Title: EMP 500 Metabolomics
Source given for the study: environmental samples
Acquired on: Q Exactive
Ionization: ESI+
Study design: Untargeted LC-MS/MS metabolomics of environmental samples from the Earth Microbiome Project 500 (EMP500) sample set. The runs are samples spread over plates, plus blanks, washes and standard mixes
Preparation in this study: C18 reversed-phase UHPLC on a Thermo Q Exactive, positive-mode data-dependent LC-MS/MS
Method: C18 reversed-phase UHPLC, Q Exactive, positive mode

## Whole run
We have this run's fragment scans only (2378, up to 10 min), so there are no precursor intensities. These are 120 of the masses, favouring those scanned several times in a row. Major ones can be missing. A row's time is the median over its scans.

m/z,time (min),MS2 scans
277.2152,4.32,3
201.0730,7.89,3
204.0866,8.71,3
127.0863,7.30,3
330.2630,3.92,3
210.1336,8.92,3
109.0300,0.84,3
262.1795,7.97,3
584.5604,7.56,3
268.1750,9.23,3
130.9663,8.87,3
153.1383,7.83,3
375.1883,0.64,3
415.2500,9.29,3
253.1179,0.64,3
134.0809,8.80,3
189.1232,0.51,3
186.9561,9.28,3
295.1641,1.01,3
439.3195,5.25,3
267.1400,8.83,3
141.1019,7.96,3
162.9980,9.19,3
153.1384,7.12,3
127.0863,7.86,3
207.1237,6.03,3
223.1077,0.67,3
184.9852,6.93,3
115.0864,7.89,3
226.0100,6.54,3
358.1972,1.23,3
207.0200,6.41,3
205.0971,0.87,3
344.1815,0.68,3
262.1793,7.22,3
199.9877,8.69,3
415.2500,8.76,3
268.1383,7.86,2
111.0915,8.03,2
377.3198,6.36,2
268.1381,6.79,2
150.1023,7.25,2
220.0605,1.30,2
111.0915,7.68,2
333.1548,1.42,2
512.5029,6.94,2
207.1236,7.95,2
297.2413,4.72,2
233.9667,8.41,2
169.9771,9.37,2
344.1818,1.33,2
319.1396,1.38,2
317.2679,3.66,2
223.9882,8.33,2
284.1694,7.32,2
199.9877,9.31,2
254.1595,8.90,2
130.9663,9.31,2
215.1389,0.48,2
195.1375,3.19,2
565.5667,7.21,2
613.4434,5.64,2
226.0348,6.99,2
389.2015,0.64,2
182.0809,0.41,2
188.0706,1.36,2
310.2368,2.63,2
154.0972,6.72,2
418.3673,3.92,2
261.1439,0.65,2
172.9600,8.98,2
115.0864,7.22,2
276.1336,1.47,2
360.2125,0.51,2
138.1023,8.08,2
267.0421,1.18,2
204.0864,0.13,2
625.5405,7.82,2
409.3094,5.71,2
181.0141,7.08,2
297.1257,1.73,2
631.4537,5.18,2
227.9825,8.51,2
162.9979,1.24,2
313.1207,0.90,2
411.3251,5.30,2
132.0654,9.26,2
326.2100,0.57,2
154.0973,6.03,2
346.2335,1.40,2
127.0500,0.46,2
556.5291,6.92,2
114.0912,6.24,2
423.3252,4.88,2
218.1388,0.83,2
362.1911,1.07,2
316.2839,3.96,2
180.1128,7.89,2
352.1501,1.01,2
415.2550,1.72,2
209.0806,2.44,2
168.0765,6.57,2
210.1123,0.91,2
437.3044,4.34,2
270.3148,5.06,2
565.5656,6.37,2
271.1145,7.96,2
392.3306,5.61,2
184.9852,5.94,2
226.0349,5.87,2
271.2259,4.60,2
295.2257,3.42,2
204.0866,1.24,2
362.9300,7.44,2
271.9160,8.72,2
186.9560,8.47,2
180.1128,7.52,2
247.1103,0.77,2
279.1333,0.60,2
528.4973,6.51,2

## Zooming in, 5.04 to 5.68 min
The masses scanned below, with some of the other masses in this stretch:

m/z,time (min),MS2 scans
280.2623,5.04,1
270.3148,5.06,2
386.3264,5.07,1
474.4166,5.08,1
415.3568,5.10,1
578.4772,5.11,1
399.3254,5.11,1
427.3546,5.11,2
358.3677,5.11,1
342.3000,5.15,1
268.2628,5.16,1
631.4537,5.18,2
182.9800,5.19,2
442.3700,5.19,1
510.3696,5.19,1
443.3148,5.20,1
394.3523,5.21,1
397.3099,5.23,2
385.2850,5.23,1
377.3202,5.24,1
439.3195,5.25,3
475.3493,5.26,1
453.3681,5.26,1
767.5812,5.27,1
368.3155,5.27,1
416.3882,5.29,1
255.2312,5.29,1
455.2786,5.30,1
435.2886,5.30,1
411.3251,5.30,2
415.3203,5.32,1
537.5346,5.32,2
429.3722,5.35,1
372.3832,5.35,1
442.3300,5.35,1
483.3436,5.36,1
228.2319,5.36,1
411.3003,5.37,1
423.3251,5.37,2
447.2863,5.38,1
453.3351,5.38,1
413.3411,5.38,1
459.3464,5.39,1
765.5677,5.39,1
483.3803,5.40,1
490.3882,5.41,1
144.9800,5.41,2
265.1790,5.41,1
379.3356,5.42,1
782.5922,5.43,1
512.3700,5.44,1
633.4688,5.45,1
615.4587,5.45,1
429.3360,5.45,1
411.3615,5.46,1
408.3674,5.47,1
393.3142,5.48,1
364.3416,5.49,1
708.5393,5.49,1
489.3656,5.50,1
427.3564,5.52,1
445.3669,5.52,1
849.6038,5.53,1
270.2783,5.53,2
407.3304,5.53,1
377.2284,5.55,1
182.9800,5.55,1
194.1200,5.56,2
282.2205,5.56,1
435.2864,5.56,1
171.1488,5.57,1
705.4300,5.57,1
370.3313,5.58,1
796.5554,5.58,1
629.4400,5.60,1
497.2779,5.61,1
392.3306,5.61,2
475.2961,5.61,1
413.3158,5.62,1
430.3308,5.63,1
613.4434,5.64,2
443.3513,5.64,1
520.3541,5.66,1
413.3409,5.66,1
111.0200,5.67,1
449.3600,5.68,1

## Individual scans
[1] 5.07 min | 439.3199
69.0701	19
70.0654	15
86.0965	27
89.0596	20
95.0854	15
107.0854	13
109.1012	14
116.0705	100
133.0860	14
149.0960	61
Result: Low-mass fragments fit 116.0705 C5H10NO2+, 95.0854 C7H11+, 89.0596 C4H9O2+, 86.0965 C5H12N+, 69.0701 C5H9+. Often a marker: 89.0596 (polyethylene glycol unit), 86.0965 (leucine or isoleucine immonium); isomers are possible.

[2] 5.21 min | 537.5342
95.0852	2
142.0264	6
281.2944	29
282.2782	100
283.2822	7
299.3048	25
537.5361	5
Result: Tentatively N-[2-(hexadecanoylamino)ethyl]hexadecanamide, CCCCCCCCCCCCCCCC(=O)NCCNC(=O)CCCCCCCCCCCCCCC or a related isomer (C34H68N2O2, [M+H]+). Class: Fatty Acyls.

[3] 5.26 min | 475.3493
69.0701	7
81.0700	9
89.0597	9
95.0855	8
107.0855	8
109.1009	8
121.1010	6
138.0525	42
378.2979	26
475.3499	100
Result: Likely formula C26H48N2O4 ([M+Na]+, ion C26H48N2NaO4+). Class: Carboxylic acids and derivatives. Another ion of the same compound would help confirm this.

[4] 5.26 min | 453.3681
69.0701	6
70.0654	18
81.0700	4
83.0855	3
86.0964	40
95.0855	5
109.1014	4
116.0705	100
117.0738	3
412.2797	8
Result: Elutes with scan 3, and together they fit one molecule, C26H48N2O4, as [M+Na]+ there and [M+H]+ here. The ion is then C26H49N2O4+.

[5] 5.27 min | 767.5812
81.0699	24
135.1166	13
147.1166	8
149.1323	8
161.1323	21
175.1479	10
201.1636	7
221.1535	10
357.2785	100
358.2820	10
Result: Tentatively CC(CCC(=O)OC1CCC2(C)C(CCC3C2CC(O)C2(C)C(C(C)CCC(=O)O)CCC32)C1)C1CCC2C3CCC4CC(O)CCC4(C)C3CC(O)C12C or a related isomer (C48H78O7, [M+H]+). Class: Steroids and steroid derivatives.

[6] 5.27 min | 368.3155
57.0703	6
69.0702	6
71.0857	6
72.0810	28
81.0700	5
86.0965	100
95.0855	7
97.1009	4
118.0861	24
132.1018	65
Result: A weak lead: FA 16:1 amide of leucine, C22H41NO3, [M+H]+.

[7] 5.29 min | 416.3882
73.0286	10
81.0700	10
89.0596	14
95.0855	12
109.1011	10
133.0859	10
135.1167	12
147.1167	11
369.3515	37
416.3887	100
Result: Assigned product ions: 369.3515 C27H45+, 147.1167 C11H15+, 135.1167 C10H15+, 95.0855 C7H11+. The ion is C28H50NO+. Class: Steroids and steroid derivatives.

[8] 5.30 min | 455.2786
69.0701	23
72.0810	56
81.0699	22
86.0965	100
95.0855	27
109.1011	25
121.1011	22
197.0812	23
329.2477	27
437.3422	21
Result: Low-mass fragments fit 109.1011 C8H13+, 95.0855 C7H11+, 86.0965 C5H12N+, 72.0810 C4H10N+, 69.0701 C5H9+. Often a marker: 86.0965 (leucine or isoleucine immonium); isomers are possible.

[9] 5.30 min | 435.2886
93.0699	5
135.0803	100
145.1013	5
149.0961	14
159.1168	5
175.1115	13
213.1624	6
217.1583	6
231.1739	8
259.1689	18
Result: Peaks explained: 259.1689 C17H23O2+, 231.1739 C16H23O+, 213.1624 C16H21+, 175.1115 C12H15O+, 149.0961 C10H13O+, 135.0803 C9H11O+. Best ion formula, uncertain: C29H39O3+.

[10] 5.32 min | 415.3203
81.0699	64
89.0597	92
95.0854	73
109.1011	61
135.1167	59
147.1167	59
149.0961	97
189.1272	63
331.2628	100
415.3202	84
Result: Fragments: 331.2628 C22H35O2+, 149.0961 C10H13O+, 95.0854 C7H11+. The ion is C27H43O3+.

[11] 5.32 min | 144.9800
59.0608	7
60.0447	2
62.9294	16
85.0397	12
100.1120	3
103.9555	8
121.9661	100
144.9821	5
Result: Likely inorganic or metal-containing ion. This scan alone may not settle the call.

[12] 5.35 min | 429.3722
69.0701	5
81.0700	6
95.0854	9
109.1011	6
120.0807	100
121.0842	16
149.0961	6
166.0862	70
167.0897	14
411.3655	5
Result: Low-mass fragments fit 120.0807 C8H10N+, 109.1011 C8H13+, 95.0854 C7H11+, 81.0700 C6H9+. Often a marker: 120.0807 (phenylalanine immonium); isomers are possible.

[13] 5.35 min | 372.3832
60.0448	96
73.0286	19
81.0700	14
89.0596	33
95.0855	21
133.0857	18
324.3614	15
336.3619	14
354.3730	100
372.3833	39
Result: Likely formula C23H49NO2 ([M+H]+, ion C23H50NO2+).

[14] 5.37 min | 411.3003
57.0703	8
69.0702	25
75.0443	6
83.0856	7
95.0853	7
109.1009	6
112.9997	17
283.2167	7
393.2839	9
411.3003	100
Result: Low-mass fragments fit 109.1009 C8H13+, 95.0853 C7H11+, 83.0856 C6H11+, 69.0702 C5H9+, 57.0703 C4H9+.

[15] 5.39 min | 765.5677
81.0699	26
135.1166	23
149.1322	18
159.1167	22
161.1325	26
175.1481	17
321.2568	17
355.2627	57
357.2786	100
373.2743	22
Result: Best ion formula, uncertain: C48H77O7+. The call may need more than this one scan.
Candidates, with the chance of each: CC(CCC(=O)OC1CCC2(C)C(C1)CC(O)C1C2CCC2(C)C(C(C)CCC(=O)O)CCC12)C1CCC2C3C(=O)CC4CC(O)CCC4(C)C3CCC12C as [M+H]+: 0.12; CC(CCC(=O)O)C1CCC2C3C(O)CC4CC(OC(=O)CCC(C)C5CCC6C7C(O)CC8CC(O)CCC8(C)C7CC(O)C56C)CCC4(C)C3CCC12C as [M+H-H2O]+: 0.04; none of these: 0.84

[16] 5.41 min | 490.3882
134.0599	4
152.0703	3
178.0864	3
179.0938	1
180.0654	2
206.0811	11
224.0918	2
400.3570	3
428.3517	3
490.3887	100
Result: The ion is C30H52NO4+.

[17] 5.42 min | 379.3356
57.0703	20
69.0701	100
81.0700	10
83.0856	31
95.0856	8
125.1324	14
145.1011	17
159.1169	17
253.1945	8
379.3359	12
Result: The ion is C28H43+. Class: Steroids and steroid derivatives.
Candidates, with the chance of each: Ergosterol, CC(C)C(C)C=CC(C)C1CCC2C3=CC=C4CC(O)CCC4(C)C3CCC21C as [M+H-H2O]+: 0.26; CC(C)C(C)C=CC(C)C1CCC2C3C(O)C=C4CC(O)CCC4(C)C3CCC12C as [M+H-2H2O]+: 0.08; CC1=C(C=CC2=CCCC3(C)C2CCC3C(C)C=CC(C)C(C)C)CC(O)CC1 as [M+H-H2O]+: 0.04; ergosta-7,22-diene-3beta,6beta-diol, CC(C)C(C)C=CC(C)C1CCC2C3=CC(O)C4CC(O)CCC4(C)C3CCC21C as [M+H-2H2O]+: 0.03; none of these: 0.59

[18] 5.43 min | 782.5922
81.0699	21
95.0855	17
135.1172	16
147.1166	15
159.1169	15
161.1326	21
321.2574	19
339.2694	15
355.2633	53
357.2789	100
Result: Best ion formula, uncertain: C48H80NO7+.
Candidates for C48H76O7 [M+NH4]+, with the chance of each: CC(CCC(=O)OC1CCC2(C)C(CCC3C2CC(O)C2(C)C(C(C)CCC(=O)O)CCC32)C1)C1CCC2C3CCC4CC(O)CCC4(C)C3CC(=O)C12C: 0.35; CC(CCC(=O)OC1CCC2(C)C(C1)CC(O)C1C2CCC2(C)C(C(C)CCC(=O)O)CCC12)C1CCC2C3C(=O)CC4CC(O)CCC4(C)C3CCC12C: 0.06; none of these: 0.59

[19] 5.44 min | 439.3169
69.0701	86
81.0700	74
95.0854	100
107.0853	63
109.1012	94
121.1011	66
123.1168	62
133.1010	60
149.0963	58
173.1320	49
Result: Candidate ion formulas, none certain: C24H43N2O5+, score 0.27; C22H48O6P+, score 0.12. Low-mass fragments fit 121.1011 C9H13+, 109.1012 C8H13+, 95.0854 C7H11+, 81.0700 C6H9+, 69.0701 C5H9+.

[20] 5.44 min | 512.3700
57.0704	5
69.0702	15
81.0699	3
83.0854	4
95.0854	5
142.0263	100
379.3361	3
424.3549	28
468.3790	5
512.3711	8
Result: Candidate ion formulas, none certain: C25H55NO7P+, score 0.30; C32H50NO4+, score 0.11. Low-mass fragments fit 69.0702 C5H9+.

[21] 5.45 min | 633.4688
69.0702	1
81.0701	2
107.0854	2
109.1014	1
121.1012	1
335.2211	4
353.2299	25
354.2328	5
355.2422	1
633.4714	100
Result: Likely formula C36H66O7 ([M+Na]+, ion C36H66NaO7+). This scan alone may not settle the call.
Candidates for C36H66O7 [M+Na]+, with the chance of each: CCCCCC=CCC(O)C(O)CCCCCCCC(=O)OOC(=O)CCCCCCCC=CCC(O)CCCCCC (in silico): 0.11; CCCCCCC(O)CC=CCCCCCCCC(=O)OOOC(=O)CCCCCCCC=CCC(O)CCCCCC: 0.04; none of these: 0.85

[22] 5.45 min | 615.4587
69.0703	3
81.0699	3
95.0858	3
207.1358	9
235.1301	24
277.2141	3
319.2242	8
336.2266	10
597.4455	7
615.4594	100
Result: Best ion formula, uncertain: C36H64NaO6+.

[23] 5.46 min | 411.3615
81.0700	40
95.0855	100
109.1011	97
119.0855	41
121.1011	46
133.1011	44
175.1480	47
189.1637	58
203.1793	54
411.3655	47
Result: The ion is C29H47O+. Class: Prenol lipids.

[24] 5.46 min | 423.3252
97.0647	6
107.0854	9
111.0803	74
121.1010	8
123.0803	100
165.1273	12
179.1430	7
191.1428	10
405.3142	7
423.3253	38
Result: Assigned ions: 123.0803 C8H11O+, 111.0803 C7H11O+. Likely formula C29H42O2 ([M+H]+, ion C29H43O2+).
Candidates for C29H42O2 [M+H]+, with the chance of each: C=C(C)C1CCC2(C=O)CCC3(C)C(CCC4C5(C)CCC(=O)C(C)=C5CCC43C)C12: 0.46; none of these: 0.54

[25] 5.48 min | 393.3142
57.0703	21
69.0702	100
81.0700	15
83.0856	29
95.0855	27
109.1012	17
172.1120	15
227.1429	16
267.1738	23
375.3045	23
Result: The ion is C28H41O+. This scan alone may not settle the call.

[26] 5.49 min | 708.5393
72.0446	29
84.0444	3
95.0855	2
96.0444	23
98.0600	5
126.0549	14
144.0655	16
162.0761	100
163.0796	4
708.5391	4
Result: The ion is C41H74NO8+. Class: Prenol lipids.

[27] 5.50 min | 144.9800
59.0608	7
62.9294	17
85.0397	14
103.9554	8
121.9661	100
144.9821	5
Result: Likely inorganic or metal-containing ion. This scan alone may not settle the call.

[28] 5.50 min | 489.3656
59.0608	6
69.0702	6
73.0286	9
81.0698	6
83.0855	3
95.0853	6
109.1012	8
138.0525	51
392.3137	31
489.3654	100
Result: Likely formula C27H50N2O4 ([M+Na]+, ion C27H50N2NaO4+). Class: Carboxylic acids and derivatives. Another ion of the same compound would help confirm this.

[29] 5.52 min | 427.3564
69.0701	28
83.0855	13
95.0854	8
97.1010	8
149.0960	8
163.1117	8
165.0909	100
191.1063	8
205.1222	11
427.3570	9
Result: The ion is C29H47O2+. Class: Prenol lipids.

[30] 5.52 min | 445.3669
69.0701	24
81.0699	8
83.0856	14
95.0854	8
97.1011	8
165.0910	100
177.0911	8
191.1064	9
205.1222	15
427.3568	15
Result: The ion is C29H49O3+. Class: Prenol lipids.

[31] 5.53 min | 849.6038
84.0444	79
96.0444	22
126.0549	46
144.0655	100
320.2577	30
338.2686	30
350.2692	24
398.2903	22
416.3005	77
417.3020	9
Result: Low-mass fragments fit 144.0655 C6H10NO3+, 84.0444 C4H6NO+. Often a marker: 84.0444 (glutamate or glutamine fragment); isomers are possible.

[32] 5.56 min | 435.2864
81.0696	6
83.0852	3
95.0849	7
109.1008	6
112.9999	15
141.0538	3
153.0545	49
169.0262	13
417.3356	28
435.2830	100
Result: Low-mass fragments fit 109.1008 C8H13+, 95.0849 C7H11+, 83.0852 C6H11+, 81.0696 C6H9+.

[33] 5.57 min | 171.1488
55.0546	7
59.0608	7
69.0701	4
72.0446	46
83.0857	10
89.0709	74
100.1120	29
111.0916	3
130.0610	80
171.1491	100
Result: Fragments: 100.1120 C6H14N+, 89.0709 C3H9N2O+, 83.0857 C6H11+, 72.0446 C3H6NO+, 59.0608 C2H7N2+, 55.0546 C4H7+. Likely formula C9H18N2O ([M+H]+, ion C9H19N2O+).

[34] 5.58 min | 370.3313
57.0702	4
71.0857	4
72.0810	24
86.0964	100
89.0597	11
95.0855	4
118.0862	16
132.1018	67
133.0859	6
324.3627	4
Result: Likely formula C22H43NO3 ([M+H]+, ion C22H44NO3+). Class: Carboxylic acids and derivatives.

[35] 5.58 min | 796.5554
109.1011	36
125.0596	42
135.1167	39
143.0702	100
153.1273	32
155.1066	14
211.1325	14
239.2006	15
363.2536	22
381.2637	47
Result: Assigned ions: 381.2637 C22H37O5+, 153.1273 C10H17O+, 143.0702 C7H11O3+, 135.1167 C10H15+, 125.0596 C7H9O2+, 109.1011 C8H13+. Likely formula C44H74O11 ([M+NH4]+, ion C44H78NO11+).
Candidates for C44H74O11 [M+NH4]+, with the chance of each: CCC(C(=O)O)C1OC(C(C)C(O)C(C)C(=O)C(CC)C2OC3(C=CC(O)C4(CCC(CC)(C5CCC(O)(CC)C(C)O5)O4)O3)C(C)CC2C)C(C)CC1C: 0.18; CCC(C(=O)C(C)C(O)C(C)C1OC(C)(C(CC)C(=O)O)CCC1C)C1OC2(C=CC(OC)C3(CCC(C)(C4CCC(O)(CC)C(C)O4)O3)O2)C(C)CC1C: 0.08; CCC(C(=O)O)C1OC(C(C)C(O)C(C)C(=O)C(CC)C2OC3(C=CC(O)C4(CCC(C)(C5CCC(O)(CC)C(C)O5)O4)O3)C(CC)CC2C)C(C)CC1C: 0.07; CCC(C(=O)C(C)C(O)C(C)C1OC(C)(C(CC)C(=O)O)CCC1C)C1OC2(OC3(C=CC2OC)CCC(C)(C2CCC(O)(CC)C(C)O2)O3)C(C)CC1C: 0.07; CCC1CC(C)C2(C=CC(O)C3(CCC(C)(C4CCC(O)(CC)C(C)O4)O3)O2)OC1C(CC)C(=O)C(C)C(O)C(C)C1OC(C(CC)C(=O)O)C(C)CC1C: 0.06; none of these: 0.54

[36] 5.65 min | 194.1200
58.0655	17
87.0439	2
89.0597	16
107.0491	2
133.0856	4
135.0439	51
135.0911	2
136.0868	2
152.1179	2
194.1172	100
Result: Likely formula C11H15NO2 ([M+H]+, ion C11H16NO2+).

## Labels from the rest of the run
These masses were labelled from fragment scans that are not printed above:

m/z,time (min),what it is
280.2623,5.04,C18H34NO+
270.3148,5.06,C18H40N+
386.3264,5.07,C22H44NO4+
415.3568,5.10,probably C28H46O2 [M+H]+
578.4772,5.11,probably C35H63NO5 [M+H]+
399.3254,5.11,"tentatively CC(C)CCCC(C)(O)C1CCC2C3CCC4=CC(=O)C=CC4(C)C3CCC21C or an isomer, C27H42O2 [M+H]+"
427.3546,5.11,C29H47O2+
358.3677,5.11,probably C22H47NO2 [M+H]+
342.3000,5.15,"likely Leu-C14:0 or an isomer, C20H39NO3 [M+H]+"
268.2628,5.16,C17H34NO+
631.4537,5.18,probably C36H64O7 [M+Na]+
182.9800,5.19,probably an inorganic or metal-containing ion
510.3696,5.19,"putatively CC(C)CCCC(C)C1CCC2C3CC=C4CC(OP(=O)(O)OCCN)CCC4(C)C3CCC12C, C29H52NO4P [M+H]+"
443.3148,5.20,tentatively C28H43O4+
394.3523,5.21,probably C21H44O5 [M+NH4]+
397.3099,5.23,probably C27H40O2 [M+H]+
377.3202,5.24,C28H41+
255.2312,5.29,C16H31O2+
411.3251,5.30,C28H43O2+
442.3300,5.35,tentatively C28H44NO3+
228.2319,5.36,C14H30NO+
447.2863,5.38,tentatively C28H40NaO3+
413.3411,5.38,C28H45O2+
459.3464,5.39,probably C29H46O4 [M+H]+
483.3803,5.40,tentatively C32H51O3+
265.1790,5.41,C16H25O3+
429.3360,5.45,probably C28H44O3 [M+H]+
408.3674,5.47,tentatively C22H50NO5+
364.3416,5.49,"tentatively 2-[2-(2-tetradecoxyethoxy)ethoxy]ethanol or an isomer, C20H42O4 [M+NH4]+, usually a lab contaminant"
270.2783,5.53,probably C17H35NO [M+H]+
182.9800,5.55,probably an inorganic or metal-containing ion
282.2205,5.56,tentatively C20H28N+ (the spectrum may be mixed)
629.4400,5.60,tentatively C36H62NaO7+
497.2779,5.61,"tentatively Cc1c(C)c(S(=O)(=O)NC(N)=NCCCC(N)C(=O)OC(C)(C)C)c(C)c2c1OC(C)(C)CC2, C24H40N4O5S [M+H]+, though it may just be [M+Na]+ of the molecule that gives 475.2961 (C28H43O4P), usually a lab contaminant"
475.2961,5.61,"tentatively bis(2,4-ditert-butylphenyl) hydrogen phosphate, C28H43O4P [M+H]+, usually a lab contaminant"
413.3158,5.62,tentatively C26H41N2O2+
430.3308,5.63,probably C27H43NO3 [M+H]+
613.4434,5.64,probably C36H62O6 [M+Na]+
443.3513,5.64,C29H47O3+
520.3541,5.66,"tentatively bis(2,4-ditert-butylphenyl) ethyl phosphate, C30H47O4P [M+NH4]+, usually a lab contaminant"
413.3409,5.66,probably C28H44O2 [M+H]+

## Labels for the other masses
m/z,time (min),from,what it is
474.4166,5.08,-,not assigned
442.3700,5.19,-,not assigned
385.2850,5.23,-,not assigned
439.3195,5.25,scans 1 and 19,not assigned
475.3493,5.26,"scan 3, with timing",probably [M+Na]+ of the molecule that gives 453.3681 (C26H48N2O4)
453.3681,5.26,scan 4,probably C26H48N2O4 [M+H]+
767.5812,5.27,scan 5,"tentatively CC(CCC(=O)OC1CCC2(C)C(CCC3C2CC(O)C2(C)C(C(C)CCC(=O)O)CCC32)C1)C1CCC2C3CCC4CC(O)CCC4(C)C3CC(O)C12C or an isomer, C48H78O7 [M+H]+"
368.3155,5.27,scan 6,"tentatively FA 16:1 amide of leucine, C22H41NO3 [M+H]+"
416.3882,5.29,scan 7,C28H50NO+
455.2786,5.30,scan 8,not assigned
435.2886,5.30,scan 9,tentatively C29H39O3+
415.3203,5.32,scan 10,C27H43O3+
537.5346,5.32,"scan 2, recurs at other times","tentatively N-[2-(hexadecanoylamino)ethyl]hexadecanamide or an isomer, C34H68N2O2 [M+H]+, usually a lab contaminant (perhaps background, or a peak's tail)"
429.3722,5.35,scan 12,not assigned
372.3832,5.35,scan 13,probably C23H49NO2 [M+H]+
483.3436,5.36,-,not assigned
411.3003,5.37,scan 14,not assigned
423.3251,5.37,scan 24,probably C29H42O2 [M+H]+
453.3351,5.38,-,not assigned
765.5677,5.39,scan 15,tentatively C48H77O7+
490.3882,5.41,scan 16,C30H52NO4+
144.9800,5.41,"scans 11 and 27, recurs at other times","probably an inorganic or metal-containing ion (perhaps background, or a peak's tail)"
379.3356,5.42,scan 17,C28H43+
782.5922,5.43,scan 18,tentatively C48H80NO7+
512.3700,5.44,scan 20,not assigned
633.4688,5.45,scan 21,probably C36H66O7 [M+Na]+
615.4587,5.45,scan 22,tentatively C36H64NaO6+
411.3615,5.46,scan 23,C29H47O+
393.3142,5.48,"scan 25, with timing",probably [M+H-2H2O]+ of the molecule that gives 429.3360 (C28H44O3)
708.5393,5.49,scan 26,C41H74NO8+
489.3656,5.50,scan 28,probably C27H50N2O4 [M+Na]+
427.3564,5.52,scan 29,C29H47O2+
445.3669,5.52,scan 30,C29H49O3+
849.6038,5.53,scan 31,not assigned
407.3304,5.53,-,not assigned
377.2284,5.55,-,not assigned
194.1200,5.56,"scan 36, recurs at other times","probably C11H15NO2 [M+H]+ (perhaps background, or a peak's tail)"
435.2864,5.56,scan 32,not assigned
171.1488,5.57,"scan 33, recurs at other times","probably C9H18N2O [M+H]+ (perhaps background, or a peak's tail)"
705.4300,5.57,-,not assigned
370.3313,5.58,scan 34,probably C22H43NO3 [M+H]+
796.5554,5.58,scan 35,probably C44H74O11 [M+NH4]+
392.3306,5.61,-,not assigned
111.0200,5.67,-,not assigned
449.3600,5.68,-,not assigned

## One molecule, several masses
- At 5.26 min, 2 masses probably come from one molecule, C26H48N2O4: 453.3681 [M+H]+ and 475.3493 [M+Na]+.
- At 5.45 min, 2 masses probably come from one molecule, C28H44O3: 429.3360 [M+H]+ and 393.3142 [M+H-2H2O]+.